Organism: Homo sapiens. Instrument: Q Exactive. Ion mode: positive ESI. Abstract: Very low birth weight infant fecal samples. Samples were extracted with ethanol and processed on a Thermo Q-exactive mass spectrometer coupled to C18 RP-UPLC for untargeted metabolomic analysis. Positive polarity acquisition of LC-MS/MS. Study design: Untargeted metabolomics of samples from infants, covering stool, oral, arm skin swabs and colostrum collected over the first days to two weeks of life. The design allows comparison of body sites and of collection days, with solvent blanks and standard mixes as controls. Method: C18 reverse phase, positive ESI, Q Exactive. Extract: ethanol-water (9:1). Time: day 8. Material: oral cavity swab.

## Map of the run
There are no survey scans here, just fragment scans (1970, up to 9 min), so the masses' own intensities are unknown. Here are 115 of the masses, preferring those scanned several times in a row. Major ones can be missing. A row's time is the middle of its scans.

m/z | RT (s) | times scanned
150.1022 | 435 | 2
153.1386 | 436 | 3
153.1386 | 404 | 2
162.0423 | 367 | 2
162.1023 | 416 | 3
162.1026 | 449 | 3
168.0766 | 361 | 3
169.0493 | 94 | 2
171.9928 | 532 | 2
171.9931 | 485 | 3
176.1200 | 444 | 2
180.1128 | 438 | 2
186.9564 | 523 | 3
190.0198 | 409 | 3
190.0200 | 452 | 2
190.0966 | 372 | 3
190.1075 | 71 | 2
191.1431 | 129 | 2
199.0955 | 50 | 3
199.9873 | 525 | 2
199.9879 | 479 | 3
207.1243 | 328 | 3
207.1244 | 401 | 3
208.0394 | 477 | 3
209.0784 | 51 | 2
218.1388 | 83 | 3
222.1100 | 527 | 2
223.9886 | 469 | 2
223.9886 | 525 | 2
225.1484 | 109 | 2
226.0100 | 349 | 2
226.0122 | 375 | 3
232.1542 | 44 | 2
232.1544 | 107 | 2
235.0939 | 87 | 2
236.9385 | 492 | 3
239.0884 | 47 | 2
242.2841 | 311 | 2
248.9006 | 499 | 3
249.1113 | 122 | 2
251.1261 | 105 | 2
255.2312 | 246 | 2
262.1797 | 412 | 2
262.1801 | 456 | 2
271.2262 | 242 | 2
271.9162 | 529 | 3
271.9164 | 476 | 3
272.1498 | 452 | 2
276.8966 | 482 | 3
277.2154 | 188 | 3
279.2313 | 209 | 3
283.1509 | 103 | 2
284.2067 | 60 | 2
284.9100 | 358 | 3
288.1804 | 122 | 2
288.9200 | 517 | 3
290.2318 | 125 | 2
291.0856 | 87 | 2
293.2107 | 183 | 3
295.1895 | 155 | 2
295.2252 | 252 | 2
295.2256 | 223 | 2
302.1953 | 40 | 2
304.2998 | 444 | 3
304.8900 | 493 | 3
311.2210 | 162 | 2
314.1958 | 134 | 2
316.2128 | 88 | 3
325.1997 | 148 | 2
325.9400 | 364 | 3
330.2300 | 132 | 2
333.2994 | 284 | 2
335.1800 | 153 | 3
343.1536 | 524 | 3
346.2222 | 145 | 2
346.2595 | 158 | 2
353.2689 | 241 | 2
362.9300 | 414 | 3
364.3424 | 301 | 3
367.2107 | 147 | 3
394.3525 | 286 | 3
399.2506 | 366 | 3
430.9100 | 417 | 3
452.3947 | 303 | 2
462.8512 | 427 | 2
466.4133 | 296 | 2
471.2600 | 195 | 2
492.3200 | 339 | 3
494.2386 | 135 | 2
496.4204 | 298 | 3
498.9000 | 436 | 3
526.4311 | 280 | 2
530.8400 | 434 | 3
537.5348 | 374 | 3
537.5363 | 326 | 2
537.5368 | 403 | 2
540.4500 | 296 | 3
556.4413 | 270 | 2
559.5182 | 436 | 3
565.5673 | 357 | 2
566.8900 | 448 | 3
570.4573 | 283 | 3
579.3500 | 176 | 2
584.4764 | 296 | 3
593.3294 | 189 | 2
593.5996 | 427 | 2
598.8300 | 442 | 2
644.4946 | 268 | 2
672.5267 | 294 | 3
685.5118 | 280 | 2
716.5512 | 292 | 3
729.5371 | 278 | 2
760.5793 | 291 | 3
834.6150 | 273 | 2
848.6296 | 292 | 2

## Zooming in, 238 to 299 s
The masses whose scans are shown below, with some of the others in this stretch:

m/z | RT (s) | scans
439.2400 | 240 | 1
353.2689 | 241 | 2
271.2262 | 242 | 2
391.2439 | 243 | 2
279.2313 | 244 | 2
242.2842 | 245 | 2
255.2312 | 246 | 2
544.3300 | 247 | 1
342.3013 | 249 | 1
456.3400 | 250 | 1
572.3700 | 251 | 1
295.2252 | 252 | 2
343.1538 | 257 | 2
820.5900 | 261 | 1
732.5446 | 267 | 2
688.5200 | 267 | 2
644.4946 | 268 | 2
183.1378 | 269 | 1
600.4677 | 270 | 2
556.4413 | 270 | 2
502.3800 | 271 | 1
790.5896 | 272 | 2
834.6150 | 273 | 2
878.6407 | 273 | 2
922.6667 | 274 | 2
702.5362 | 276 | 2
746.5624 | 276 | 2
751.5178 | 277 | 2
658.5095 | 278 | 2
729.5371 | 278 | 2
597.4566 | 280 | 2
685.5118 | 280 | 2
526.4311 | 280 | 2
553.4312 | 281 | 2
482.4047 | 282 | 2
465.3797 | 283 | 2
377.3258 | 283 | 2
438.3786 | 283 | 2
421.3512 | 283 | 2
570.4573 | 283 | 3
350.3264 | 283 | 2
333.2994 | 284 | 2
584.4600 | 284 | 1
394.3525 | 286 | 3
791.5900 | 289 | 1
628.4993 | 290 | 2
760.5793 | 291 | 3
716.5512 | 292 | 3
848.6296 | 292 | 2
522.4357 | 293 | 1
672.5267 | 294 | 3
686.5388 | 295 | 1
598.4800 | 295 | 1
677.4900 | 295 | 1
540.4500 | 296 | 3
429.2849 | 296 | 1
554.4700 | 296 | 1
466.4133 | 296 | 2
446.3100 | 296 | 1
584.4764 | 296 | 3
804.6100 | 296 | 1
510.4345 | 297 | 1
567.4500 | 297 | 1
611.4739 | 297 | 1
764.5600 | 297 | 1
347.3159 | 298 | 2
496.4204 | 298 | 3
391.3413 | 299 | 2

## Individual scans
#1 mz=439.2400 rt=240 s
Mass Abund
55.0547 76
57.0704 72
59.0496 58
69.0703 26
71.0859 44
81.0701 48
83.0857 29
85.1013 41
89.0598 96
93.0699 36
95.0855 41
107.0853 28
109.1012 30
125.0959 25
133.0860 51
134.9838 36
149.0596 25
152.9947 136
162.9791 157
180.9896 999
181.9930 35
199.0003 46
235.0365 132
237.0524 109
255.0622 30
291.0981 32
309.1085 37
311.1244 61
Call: By mass alone: 89.0598 C4H9O2+, 59.0496 C3H7O+, 57.0704 C4H9+, 55.0547 C4H7+.

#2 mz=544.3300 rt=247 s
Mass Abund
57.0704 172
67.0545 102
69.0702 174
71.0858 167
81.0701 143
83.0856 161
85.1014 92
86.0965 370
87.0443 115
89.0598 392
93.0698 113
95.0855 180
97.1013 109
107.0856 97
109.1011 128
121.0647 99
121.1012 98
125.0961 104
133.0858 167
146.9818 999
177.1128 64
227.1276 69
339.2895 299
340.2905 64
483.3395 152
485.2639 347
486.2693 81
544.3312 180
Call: By mass alone: 121.1012 C9H13+, 109.1011 C8H13+, 107.0856 C8H11+, 97.1013 C7H13+, 95.0855 C7H11+, 93.0698 C7H9+, 89.0598 C4H9O2+, 87.0443 C4H7O2+, 86.0965 C5H12N+, 85.1014 C6H13+, 83.0856 C6H11+, 81.0701 C6H9+, 71.0858 C5H11+, 69.0702 C5H9+, 67.0545 C5H7+, 57.0704 C4H9+. Possible markers: 89.0598 (polyethylene glycol unit), 86.0965 (leucine or isoleucine immonium).

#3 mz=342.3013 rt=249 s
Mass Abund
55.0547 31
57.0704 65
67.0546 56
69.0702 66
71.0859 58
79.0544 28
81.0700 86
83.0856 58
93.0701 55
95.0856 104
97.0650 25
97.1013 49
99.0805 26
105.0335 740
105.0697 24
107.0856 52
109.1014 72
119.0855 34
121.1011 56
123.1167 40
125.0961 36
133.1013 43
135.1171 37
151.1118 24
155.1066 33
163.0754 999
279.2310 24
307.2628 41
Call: Tentative composition C20H40NO3+.

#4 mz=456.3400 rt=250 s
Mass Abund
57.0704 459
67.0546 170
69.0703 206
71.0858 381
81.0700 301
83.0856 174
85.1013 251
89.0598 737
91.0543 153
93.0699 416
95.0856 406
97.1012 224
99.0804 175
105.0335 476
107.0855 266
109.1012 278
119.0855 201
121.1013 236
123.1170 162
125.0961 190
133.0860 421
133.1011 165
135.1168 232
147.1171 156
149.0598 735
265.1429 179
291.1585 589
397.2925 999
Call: By mass alone: 147.1171 C11H15+, 135.1168 C10H15+, 133.1011 C10H13+, 123.1170 C9H15+, 121.1013 C9H13+, 119.0855 C9H11+, 109.1012 C8H13+, 107.0855 C8H11+, 97.1012 C7H13+, 95.0856 C7H11+, 93.0699 C7H9+, 91.0543 C7H7+, 89.0598 C4H9O2+, 85.1013 C6H13+, 83.0856 C6H11+, 81.0700 C6H9+, 71.0858 C5H11+, 69.0703 C5H9+, 67.0546 C5H7+, 57.0704 C4H9+. Possible markers: 91.0543 (benzyl or tropylium), 89.0598 (polyethylene glycol unit).

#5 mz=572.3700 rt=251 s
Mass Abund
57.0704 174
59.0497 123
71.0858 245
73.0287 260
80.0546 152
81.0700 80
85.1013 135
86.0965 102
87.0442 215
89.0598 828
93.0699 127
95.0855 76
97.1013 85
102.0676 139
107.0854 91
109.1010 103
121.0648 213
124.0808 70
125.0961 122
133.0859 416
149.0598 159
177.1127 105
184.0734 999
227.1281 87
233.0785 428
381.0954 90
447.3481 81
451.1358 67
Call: Tentative composition C30H55NO7P+. Likely class: Glycerophospholipids. This scan alone may not settle the call.
Peak formulas, by exact mass: 57.0704 C4H9+; 59.0497 C3H7O+; 71.0858 C5H11+; 73.0287 C3H5O2+; 81.0700 C6H9+; 85.1013 C6H13+; 86.0965 C5H12N+; 87.0442 C4H7O2+; 93.0699 C7H9+; 95.0855 C7H11+; 97.1013 C7H13+; 107.0854 C8H11+; 109.1010 C8H13+; 121.0648 C8H9O+; 125.0961 C8H13O+; 149.0598 C9H9O2+; 184.0734 C5H15NO4P+; 227.1281 C12H19O4+; 233.0785 C6H18O7P+; 447.3481 C28H47O4+

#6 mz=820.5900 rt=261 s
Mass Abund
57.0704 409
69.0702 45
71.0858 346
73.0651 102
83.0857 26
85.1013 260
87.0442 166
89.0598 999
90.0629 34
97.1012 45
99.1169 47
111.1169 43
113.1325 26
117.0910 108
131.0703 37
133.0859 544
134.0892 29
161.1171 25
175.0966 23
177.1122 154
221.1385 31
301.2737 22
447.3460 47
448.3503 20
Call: By mass alone: 89.0598 C4H9O2+, 87.0442 C4H7O2+, 85.1013 C6H13+, 71.0858 C5H11+, 57.0704 C4H9+. Possible markers: 89.0598 (polyethylene glycol unit).

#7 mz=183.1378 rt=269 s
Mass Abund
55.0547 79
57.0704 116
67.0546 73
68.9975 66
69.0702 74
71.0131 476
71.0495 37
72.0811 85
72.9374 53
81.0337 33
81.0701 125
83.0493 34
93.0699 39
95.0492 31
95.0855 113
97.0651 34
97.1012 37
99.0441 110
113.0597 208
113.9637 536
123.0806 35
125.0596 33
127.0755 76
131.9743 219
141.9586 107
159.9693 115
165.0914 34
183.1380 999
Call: Ion C11H19O2+, likely [M+H]+ of C11H18O2; structure open.
Peak formulas, by exact mass: 55.0547 C4H7+; 57.0704 C4H9+; 67.0546 C5H7+; 68.9975 C3HO2+; 69.0702 C5H9+; 71.0131 C3H3O2+; 71.0495 C4H7O+; 81.0337 C5H5O+; 81.0701 C6H9+; 83.0493 C5H7O+; 93.0699 C7H9+; 95.0492 C6H7O+; 95.0855 C7H11+; 97.0651 C6H9O+; 97.1012 C7H13+; 99.0441 C5H7O2+; 113.0597 C6H9O2+; 123.0806 C8H11O+; 125.0596 C7H9O2+; 127.0755 C7H11O2+; 183.1380 precursor

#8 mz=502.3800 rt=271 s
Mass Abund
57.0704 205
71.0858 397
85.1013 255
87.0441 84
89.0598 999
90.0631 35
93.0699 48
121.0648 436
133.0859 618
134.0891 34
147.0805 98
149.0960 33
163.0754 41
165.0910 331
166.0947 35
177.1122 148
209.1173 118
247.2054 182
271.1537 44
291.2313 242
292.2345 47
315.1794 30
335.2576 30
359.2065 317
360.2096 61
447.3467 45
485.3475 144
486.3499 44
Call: By mass alone: 89.0598 C4H9O2+, 87.0441 C4H7O2+, 85.1013 C6H13+, 71.0858 C5H11+, 57.0704 C4H9+. Possible markers: 89.0598 (polyethylene glycol unit).

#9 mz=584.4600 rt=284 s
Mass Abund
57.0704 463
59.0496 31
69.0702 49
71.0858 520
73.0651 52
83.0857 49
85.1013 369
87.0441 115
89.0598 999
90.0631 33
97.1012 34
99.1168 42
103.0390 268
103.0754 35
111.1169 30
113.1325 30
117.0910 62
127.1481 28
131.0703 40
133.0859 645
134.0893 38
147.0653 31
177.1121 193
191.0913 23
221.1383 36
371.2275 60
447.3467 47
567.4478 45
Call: By mass alone: 103.0390 C4H7O3+, 89.0598 C4H9O2+, 87.0441 C4H7O2+, 85.1013 C6H13+, 71.0858 C5H11+, 57.0704 C4H9+. Possible markers: 89.0598 (polyethylene glycol unit).

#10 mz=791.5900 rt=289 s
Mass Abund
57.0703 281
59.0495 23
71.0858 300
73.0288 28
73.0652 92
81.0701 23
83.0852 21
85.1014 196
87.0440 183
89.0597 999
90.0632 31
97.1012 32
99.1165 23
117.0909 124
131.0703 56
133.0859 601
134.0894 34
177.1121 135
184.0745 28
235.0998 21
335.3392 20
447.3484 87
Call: Tentative composition C39H84NO14+. What was isolated is the M+1 isotope of that ion.

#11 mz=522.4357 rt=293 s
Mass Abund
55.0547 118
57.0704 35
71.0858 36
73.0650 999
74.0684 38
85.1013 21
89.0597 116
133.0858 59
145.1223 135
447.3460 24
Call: Formula candidates: C28H60NO7+, score 0.77. If C28H60NO7+: assigned ions: 145.1223 C8H17O2+, 73.0650 C4H9O+, 55.0547 C4H7+.

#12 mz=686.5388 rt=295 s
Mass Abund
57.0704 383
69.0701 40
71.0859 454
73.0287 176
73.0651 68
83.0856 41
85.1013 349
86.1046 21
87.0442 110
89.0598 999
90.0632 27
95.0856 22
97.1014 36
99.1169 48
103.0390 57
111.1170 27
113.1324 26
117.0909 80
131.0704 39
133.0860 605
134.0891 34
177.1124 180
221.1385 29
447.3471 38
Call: [M+NH4]+ of C35H72O11; a weak lead is CCCCCCCCCCCCCCCOCCOCCOCCOCCOCCOCCOCCOCCOCCOCCO or something close to it. Likely class: Organooxygen compounds.
Peak formulas, by exact mass: 57.0704 C4H9+; 69.0701 C5H9+; 71.0859 C5H11+; 73.0287 C3H5O2+; 73.0651 C4H9O+; 83.0856 C6H11+; 85.1013 C6H13+; 87.0442 C4H7O2+; 89.0598 C4H9O2+; 99.1169 C7H15+; 103.0390 C4H7O3+; 117.0909 C6H13O2+; 133.0860 C6H13O3+; 177.1124 C8H17O4+
Structure candidates for C35H72O11 [M+NH4]+, most likely first: 40% CCCCCCCCCCCCCCCOCCOCCOCCOCCOCCOCCOCCOCCOCCOCCO; 60% not listed

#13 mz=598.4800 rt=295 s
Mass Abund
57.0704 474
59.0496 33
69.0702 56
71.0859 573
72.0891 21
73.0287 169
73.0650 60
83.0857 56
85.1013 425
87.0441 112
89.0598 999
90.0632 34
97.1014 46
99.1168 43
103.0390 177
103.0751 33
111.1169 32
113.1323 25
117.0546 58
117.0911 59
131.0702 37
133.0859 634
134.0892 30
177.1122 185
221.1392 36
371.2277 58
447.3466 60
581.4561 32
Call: By mass alone: 117.0546 C5H9O3+, 103.0390 C4H7O3+, 89.0598 C4H9O2+, 87.0441 C4H7O2+, 85.1013 C6H13+, 83.0857 C6H11+, 73.0287 C3H5O2+, 71.0859 C5H11+, 69.0702 C5H9+, 57.0704 C4H9+. Possible markers: 89.0598 (polyethylene glycol unit).

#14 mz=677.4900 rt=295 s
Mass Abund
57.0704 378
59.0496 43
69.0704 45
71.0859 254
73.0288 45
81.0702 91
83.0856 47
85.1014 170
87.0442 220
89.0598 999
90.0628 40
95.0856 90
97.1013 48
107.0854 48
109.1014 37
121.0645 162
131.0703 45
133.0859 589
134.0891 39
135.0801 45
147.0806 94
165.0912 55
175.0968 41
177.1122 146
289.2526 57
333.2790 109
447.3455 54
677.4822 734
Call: By mass alone: 95.0856 C7H11+, 89.0598 C4H9O2+, 87.0442 C4H7O2+, 85.1014 C6H13+, 81.0702 C6H9+, 71.0859 C5H11+, 57.0704 C4H9+. Possible markers: 89.0598 (polyethylene glycol unit).

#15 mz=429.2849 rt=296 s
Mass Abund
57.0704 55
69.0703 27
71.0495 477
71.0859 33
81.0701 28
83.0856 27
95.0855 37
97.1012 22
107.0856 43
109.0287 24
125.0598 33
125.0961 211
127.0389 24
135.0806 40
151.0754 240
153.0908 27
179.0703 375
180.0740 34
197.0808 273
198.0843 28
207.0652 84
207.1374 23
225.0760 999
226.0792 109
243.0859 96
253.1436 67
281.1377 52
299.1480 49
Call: Ion C23H41O7+, likely [M+H]+ of C23H40O7; structure open.
Peak formulas, by exact mass: 57.0704 C4H9+; 71.0495 C4H7O+; 107.0856 C8H11+; 125.0961 C8H13O+; 135.0806 C9H11O+; 151.0754 C9H11O2+; 179.0703 C10H11O3+; 197.0808 C10H13O4+; 207.0652 C11H11O4+; 225.0760 C11H13O5+; 243.0859 C11H15O6+; 253.1436 C14H21O4+; 299.1480 C15H23O6+

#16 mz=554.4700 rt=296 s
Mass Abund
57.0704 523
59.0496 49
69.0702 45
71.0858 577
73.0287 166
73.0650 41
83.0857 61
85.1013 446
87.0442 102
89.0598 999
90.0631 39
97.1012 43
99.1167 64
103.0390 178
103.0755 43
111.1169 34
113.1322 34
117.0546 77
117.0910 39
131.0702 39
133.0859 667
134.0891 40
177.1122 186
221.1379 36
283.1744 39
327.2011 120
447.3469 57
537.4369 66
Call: By mass alone: 117.0546 C5H9O3+, 103.0390 C4H7O3+, 99.1167 C7H15+, 89.0598 C4H9O2+, 87.0442 C4H7O2+, 85.1013 C6H13+, 83.0857 C6H11+, 73.0287 C3H5O2+, 71.0858 C5H11+, 57.0704 C4H9+. Possible markers: 89.0598 (polyethylene glycol unit).

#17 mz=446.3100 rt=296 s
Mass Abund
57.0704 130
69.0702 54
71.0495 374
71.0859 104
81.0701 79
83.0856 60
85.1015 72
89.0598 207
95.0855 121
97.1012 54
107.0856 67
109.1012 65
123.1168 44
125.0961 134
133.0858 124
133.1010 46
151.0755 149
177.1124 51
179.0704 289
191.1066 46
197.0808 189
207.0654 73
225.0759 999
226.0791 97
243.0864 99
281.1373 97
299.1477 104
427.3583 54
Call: Appears at about the same time as scan 15, and the two masses fit one molecule, C23H40O7, as [M+H]+ there and [M+NH4]+ here. So this ion is probably C23H44NO7+.
Peak formulas, by exact mass: 57.0704 C4H9+; 69.0702 C5H9+; 71.0495 C4H7O+; 71.0859 C5H11+; 81.0701 C6H9+; 83.0856 C6H11+; 85.1015 C6H13+; 89.0598 C4H9O2+; 95.0855 C7H11+; 97.1012 C7H13+; 107.0856 C8H11+; 109.1012 C8H13+; 123.1168 C9H15+; 125.0961 C8H13O+; 133.0858 C6H13O3+; 133.1010 C10H13+; 151.0755 C9H11O2+; 177.1124 C8H17O4+; 179.0704 C10H11O3+; 191.1066 C12H15O2+; 197.0808 C10H13O4+; 207.0654 C11H11O4+; 225.0759 C11H13O5+; 243.0864 C11H15O6+

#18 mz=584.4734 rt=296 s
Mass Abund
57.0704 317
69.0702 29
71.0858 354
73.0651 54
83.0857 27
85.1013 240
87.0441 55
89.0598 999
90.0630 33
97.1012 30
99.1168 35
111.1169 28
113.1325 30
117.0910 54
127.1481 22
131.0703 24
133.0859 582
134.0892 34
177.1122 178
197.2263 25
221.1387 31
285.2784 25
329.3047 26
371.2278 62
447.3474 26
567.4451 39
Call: [M+NH4]+ of C30H62O9; a weak lead is CCCCCCCCCCCCCCOCCOCCOCCOCCOCCOCCOCCOCCO or something close to it. Likely class: Organooxygen compounds.
Peak formulas, by exact mass: 57.0704 C4H9+; 71.0858 C5H11+; 73.0651 C4H9O+; 85.1013 C6H13+; 87.0441 C4H7O2+; 89.0598 C4H9O2+; 117.0910 C6H13O2+; 133.0859 C6H13O3+; 177.1122 C8H17O4+; 371.2278 C16H35O9+

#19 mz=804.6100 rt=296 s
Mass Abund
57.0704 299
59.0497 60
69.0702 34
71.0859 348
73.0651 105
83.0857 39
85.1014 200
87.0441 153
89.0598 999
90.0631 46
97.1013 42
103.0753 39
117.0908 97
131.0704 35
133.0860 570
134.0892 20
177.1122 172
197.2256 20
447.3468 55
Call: [M+NH4]+ of C40H82O14; a weak lead is CCCCCCCCCCCCCCOCCOCCOCCOCCOCCOCCOCCOCCOCCOCCOCCOCCOCCO or something close to it. Likely class: Organooxygen compounds.
Peak formulas, by exact mass: 57.0704 C4H9+; 59.0497 C3H7O+; 71.0859 C5H11+; 73.0651 C4H9O+; 85.1014 C6H13+; 87.0441 C4H7O2+; 89.0598 C4H9O2+; 97.1013 C7H13+; 117.0908 C6H13O2+; 133.0860 C6H13O3+; 177.1122 C8H17O4+
Structure candidates for C40H82O14 [M+NH4]+, most likely first: 37% CCCCCCCCCCCCCCOCCOCCOCCOCCOCCOCCOCCOCCOCCOCCOCCOCCOCCO; 63% not listed

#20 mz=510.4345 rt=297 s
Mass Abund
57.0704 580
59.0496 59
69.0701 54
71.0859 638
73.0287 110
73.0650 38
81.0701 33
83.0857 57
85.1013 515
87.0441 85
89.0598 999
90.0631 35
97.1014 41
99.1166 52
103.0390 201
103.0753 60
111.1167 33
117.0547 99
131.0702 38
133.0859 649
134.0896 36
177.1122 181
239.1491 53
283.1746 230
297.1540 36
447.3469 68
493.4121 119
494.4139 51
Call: [M+NH4]+ of C27H56O7; a weak lead is CCCCCCCCCCCCCCCOCCOCCOCCOCCOCCOCCO or something close to it. Likely class: Organooxygen compounds.
Peak formulas, by exact mass: 57.0704 C4H9+; 59.0496 C3H7O+; 69.0701 C5H9+; 71.0859 C5H11+; 73.0287 C3H5O2+; 83.0857 C6H11+; 85.1013 C6H13+; 87.0441 C4H7O2+; 97.1014 C7H13+; 99.1166 C7H15+; 103.0390 C4H7O3+; 103.0753 C5H11O2+; 117.0547 C5H9O3+; 239.1491 C10H23O6+; 283.1746 C12H27O7+; 493.4121 C27H57O7+
Structure candidates for C27H56O7 [M+NH4]+, most likely first: 36% CCCCCCCCCCCCCCCOCCOCCOCCOCCOCCOCCO; 5% CCCCCCCCCCCCOCCOCCOCCOCCOCCOCCOC(C)C; 59% not listed

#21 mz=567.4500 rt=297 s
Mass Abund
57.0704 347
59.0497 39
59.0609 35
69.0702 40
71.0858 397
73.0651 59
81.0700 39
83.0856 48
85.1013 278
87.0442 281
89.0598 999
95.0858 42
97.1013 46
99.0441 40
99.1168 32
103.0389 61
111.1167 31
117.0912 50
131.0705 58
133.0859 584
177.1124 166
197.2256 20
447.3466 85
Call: Elutes with scan 18, and the two masses fit one molecule, C30H62O9, as [M+NH4]+ there and [M+H]+ here. Without that clue: By mass alone: 103.0389 C4H7O3+, 89.0598 C4H9O2+, 87.0442 C4H7O2+, 85.1013 C6H13+, 71.0858 C5H11+, 57.0704 C4H9+. Possible markers: 89.0598 (polyethylene glycol unit).

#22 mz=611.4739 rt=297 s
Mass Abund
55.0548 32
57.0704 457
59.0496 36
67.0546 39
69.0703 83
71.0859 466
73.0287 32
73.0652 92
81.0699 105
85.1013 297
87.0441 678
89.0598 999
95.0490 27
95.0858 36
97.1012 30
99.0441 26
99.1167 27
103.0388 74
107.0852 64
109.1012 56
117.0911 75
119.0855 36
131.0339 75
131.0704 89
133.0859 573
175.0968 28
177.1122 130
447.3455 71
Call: [M+H]+ of C32H66O10; a weak lead is CCCCCCCCCCCCCCOCCOCCOCCOCCOCCOCCOCCOCCOCCO or something close to it. Likely class: Organooxygen compounds.
Peak formulas, by exact mass: 57.0704 C4H9+; 69.0703 C5H9+; 71.0859 C5H11+; 73.0652 C4H9O+; 81.0699 C6H9+; 85.1013 C6H13+; 87.0441 C4H7O2+; 89.0598 C4H9O2+; 103.0388 C4H7O3+; 107.0852 C8H11+; 109.1012 C8H13+; 117.0911 C6H13O2+; 131.0339 C5H7O4+; 131.0704 C6H11O3+; 133.0859 C6H13O3+; 177.1122 C8H17O4+

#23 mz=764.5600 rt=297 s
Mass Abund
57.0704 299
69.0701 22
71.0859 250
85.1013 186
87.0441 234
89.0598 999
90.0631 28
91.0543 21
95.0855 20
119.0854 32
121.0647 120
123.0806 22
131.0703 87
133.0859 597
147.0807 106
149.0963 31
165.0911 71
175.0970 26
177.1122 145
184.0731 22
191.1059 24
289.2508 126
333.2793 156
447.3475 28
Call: Tentative composition C44H79NO7P+. This scan alone may not settle the call.
Peak formulas, by exact mass: 57.0704 C4H9+; 71.0859 C5H11+; 85.1013 C6H13+; 87.0441 C4H7O2+; 121.0647 C8H9O+; 131.0703 C6H11O3+; 147.0807 C10H11O+; 165.0911 C10H13O2+; 289.2508 C20H33O+; 333.2793 C22H37O2+

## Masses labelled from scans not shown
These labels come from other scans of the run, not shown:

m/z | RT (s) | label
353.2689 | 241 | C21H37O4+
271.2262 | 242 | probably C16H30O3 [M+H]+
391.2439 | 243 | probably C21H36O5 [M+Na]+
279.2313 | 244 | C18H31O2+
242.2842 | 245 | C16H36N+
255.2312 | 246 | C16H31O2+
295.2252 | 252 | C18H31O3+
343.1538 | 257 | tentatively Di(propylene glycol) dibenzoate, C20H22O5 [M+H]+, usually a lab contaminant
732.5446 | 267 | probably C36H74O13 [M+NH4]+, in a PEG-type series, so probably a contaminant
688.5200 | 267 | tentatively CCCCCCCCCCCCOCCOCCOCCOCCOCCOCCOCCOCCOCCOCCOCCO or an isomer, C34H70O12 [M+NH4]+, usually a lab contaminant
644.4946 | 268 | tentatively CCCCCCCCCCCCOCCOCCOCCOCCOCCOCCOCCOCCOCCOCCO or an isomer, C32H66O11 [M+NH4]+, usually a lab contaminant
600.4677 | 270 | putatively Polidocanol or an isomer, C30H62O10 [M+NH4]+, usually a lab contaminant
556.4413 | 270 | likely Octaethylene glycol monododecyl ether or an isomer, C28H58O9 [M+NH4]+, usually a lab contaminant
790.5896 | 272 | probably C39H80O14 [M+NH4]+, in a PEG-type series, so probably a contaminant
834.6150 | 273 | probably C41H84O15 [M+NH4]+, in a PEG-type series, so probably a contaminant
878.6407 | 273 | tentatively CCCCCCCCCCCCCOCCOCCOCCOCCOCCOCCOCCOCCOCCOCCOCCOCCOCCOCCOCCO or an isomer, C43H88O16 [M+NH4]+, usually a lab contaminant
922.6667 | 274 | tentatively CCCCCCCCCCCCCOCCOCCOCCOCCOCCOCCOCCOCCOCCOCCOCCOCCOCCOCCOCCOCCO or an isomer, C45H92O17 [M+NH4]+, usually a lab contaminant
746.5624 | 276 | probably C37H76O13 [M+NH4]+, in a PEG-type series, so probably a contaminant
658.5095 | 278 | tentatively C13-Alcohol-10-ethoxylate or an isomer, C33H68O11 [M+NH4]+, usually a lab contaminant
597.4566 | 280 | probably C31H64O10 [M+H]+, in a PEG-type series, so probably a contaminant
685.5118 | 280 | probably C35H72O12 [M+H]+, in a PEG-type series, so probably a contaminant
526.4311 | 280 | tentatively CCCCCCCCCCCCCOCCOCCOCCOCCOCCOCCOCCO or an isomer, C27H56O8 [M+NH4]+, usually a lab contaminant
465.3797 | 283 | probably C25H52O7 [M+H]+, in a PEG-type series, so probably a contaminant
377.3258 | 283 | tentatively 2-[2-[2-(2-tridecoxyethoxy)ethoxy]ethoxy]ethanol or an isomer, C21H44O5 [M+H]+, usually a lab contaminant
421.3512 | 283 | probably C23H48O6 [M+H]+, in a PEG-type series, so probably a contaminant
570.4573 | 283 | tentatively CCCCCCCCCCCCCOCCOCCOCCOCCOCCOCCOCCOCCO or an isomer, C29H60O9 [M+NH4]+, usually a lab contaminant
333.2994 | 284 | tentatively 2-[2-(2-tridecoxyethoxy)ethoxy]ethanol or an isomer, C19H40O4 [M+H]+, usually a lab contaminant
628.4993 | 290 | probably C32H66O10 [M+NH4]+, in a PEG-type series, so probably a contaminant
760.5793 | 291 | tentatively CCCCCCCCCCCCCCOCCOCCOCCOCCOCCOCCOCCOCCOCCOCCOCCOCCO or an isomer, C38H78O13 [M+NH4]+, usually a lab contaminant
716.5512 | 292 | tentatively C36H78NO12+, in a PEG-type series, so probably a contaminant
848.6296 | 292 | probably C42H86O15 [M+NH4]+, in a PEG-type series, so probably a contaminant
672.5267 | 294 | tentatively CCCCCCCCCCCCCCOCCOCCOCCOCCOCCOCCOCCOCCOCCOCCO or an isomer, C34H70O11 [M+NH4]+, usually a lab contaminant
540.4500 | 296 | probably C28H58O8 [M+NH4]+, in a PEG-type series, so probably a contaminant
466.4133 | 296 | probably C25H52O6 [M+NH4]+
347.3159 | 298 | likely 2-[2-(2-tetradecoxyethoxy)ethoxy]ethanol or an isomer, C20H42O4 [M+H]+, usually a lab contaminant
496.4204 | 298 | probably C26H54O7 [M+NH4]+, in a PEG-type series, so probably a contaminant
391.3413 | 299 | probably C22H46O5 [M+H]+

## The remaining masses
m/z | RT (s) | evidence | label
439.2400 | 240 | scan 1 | unlabelled
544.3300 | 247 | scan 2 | unlabelled
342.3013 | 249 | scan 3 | tentatively C20H40NO3+
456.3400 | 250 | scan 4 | unlabelled
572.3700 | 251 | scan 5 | tentatively C30H55NO7P+
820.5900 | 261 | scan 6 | unlabelled
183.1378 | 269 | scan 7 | probably C11H18O2 [M+H]+
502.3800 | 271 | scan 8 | unlabelled
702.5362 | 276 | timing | probably [M+NH4]+ of the molecule that gives 685.5118 (C35H72O12), in a PEG-type series, so probably a contaminant
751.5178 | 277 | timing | probably [M+Na]+ of the molecule that gives 746.5624 (C37H76O13), in a PEG-type series, so probably a contaminant
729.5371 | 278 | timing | probably [M+H]+ of the molecule that gives 746.5624 (C37H76O13), in a PEG-type series, so probably a contaminant
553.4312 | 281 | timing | probably [M+H]+ of the molecule that gives 570.4573 (tentatively CCCCCCCCCCCCCOCCOCCOCCOCCOCCOCCOCCOCCO or an isomer), usually a lab contaminant
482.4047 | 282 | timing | probably [M+NH4]+ of the molecule that gives 465.3797 (C25H52O7), in a PEG-type series, so probably a contaminant
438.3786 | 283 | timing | probably [M+NH4]+ of the molecule that gives 421.3512 (C23H48O6), in a PEG-type series, so probably a contaminant
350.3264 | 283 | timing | probably [M+NH4]+ of the molecule that gives 333.2994 (tentatively 2-[2-(2-tridecoxyethoxy)ethoxy]ethanol or an isomer), usually a lab contaminant
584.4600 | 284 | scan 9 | unlabelled
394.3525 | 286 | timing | probably [M+NH4]+ of the molecule that gives 377.3258 (C21H44O5), usually a lab contaminant
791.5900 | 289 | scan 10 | perhaps an isotope peak of C39H84NO14+
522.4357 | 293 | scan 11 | unlabelled
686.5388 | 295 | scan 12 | tentatively CCCCCCCCCCCCCCCOCCOCCOCCOCCOCCOCCOCCOCCOCCOCCO or an isomer, C35H72O11 [M+NH4]+, usually a lab contaminant
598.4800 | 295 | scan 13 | unlabelled
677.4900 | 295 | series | likely a PEG-type polymer or detergent, in a series with steps of C2H4O
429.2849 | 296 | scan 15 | probably C23H40O7 [M+H]+
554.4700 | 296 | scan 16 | unlabelled
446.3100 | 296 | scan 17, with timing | probably [M+NH4]+ of the molecule that gives 429.2849 (C23H40O7)
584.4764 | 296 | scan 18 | tentatively CCCCCCCCCCCCCCOCCOCCOCCOCCOCCOCCOCCOCCO or an isomer, C30H62O9 [M+NH4]+, usually a lab contaminant
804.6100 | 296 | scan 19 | tentatively CCCCCCCCCCCCCCOCCOCCOCCOCCOCCOCCOCCOCCOCCOCCOCCOCCOCCO or an isomer, C40H82O14 [M+NH4]+, usually a lab contaminant
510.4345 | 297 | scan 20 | tentatively CCCCCCCCCCCCCCCOCCOCCOCCOCCOCCOCCO or an isomer, C27H56O7 [M+NH4]+, usually a lab contaminant
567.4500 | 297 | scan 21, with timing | probably [M+H]+ of the molecule that gives 584.4764 (tentatively CCCCCCCCCCCCCCOCCOCCOCCOCCOCCOCCOCCOCCO or an isomer), usually a lab contaminant
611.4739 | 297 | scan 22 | tentatively CCCCCCCCCCCCCCOCCOCCOCCOCCOCCOCCOCCOCCOCCO or an isomer, C32H66O10 [M+H]+, usually a lab contaminant
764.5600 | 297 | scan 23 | tentatively C44H79NO7P+

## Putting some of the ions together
- At 276 s, 3 masses probably come from one molecule, C37H76O13, in a PEG-type series, so probably a contaminant: 746.5624 [M+NH4]+, 729.5371 [M+H]+ and 751.5178 [M+Na]+.
- At 280 s, 2 masses probably come from one molecule, C35H72O12, in a PEG-type series, so probably a contaminant: 685.5118 [M+H]+ and 702.5362 [M+NH4]+.
- At 283 s, 2 masses probably come from one molecule, C25H52O7, in a PEG-type series, so probably a contaminant: 465.3797 [M+H]+ and 482.4047 [M+NH4]+.
- At 283 s, 2 masses probably come from one molecule, tentatively 2-[2-[2-(2-tridecoxyethoxy)ethoxy]ethoxy]ethanol or an isomer (C21H44O5), usually a lab contaminant: 377.3258 [M+H]+ and 394.3525 [M+NH4]+.
- At 283 s, 2 masses probably come from one molecule, C23H48O6, in a PEG-type series, so probably a contaminant: 421.3512 [M+H]+ and 438.3786 [M+NH4]+.
- At 283 s, 2 masses probably come from one molecule, tentatively CCCCCCCCCCCCCOCCOCCOCCOCCOCCOCCOCCOCCO or an isomer (C29H60O9), usually a lab contaminant: 570.4573 [M+NH4]+ and 553.4312 [M+H]+.
- At 284 s, 2 masses probably come from one molecule, tentatively 2-[2-(2-tridecoxyethoxy)ethoxy]ethanol or an isomer (C19H40O4), usually a lab contaminant: 333.2994 [M+H]+ and 350.3264 [M+NH4]+.
- At 296 s, 2 masses probably come from one molecule, C23H40O7: 429.2849 [M+H]+ and 446.3100 [M+NH4]+.
- At 296 s, 2 masses probably come from one molecule, tentatively CCCCCCCCCCCCCCOCCOCCOCCOCCOCCOCCOCCOCCO or an isomer (C30H62O9), usually a lab contaminant: 584.4764 [M+NH4]+ and 567.4500 [M+H]+.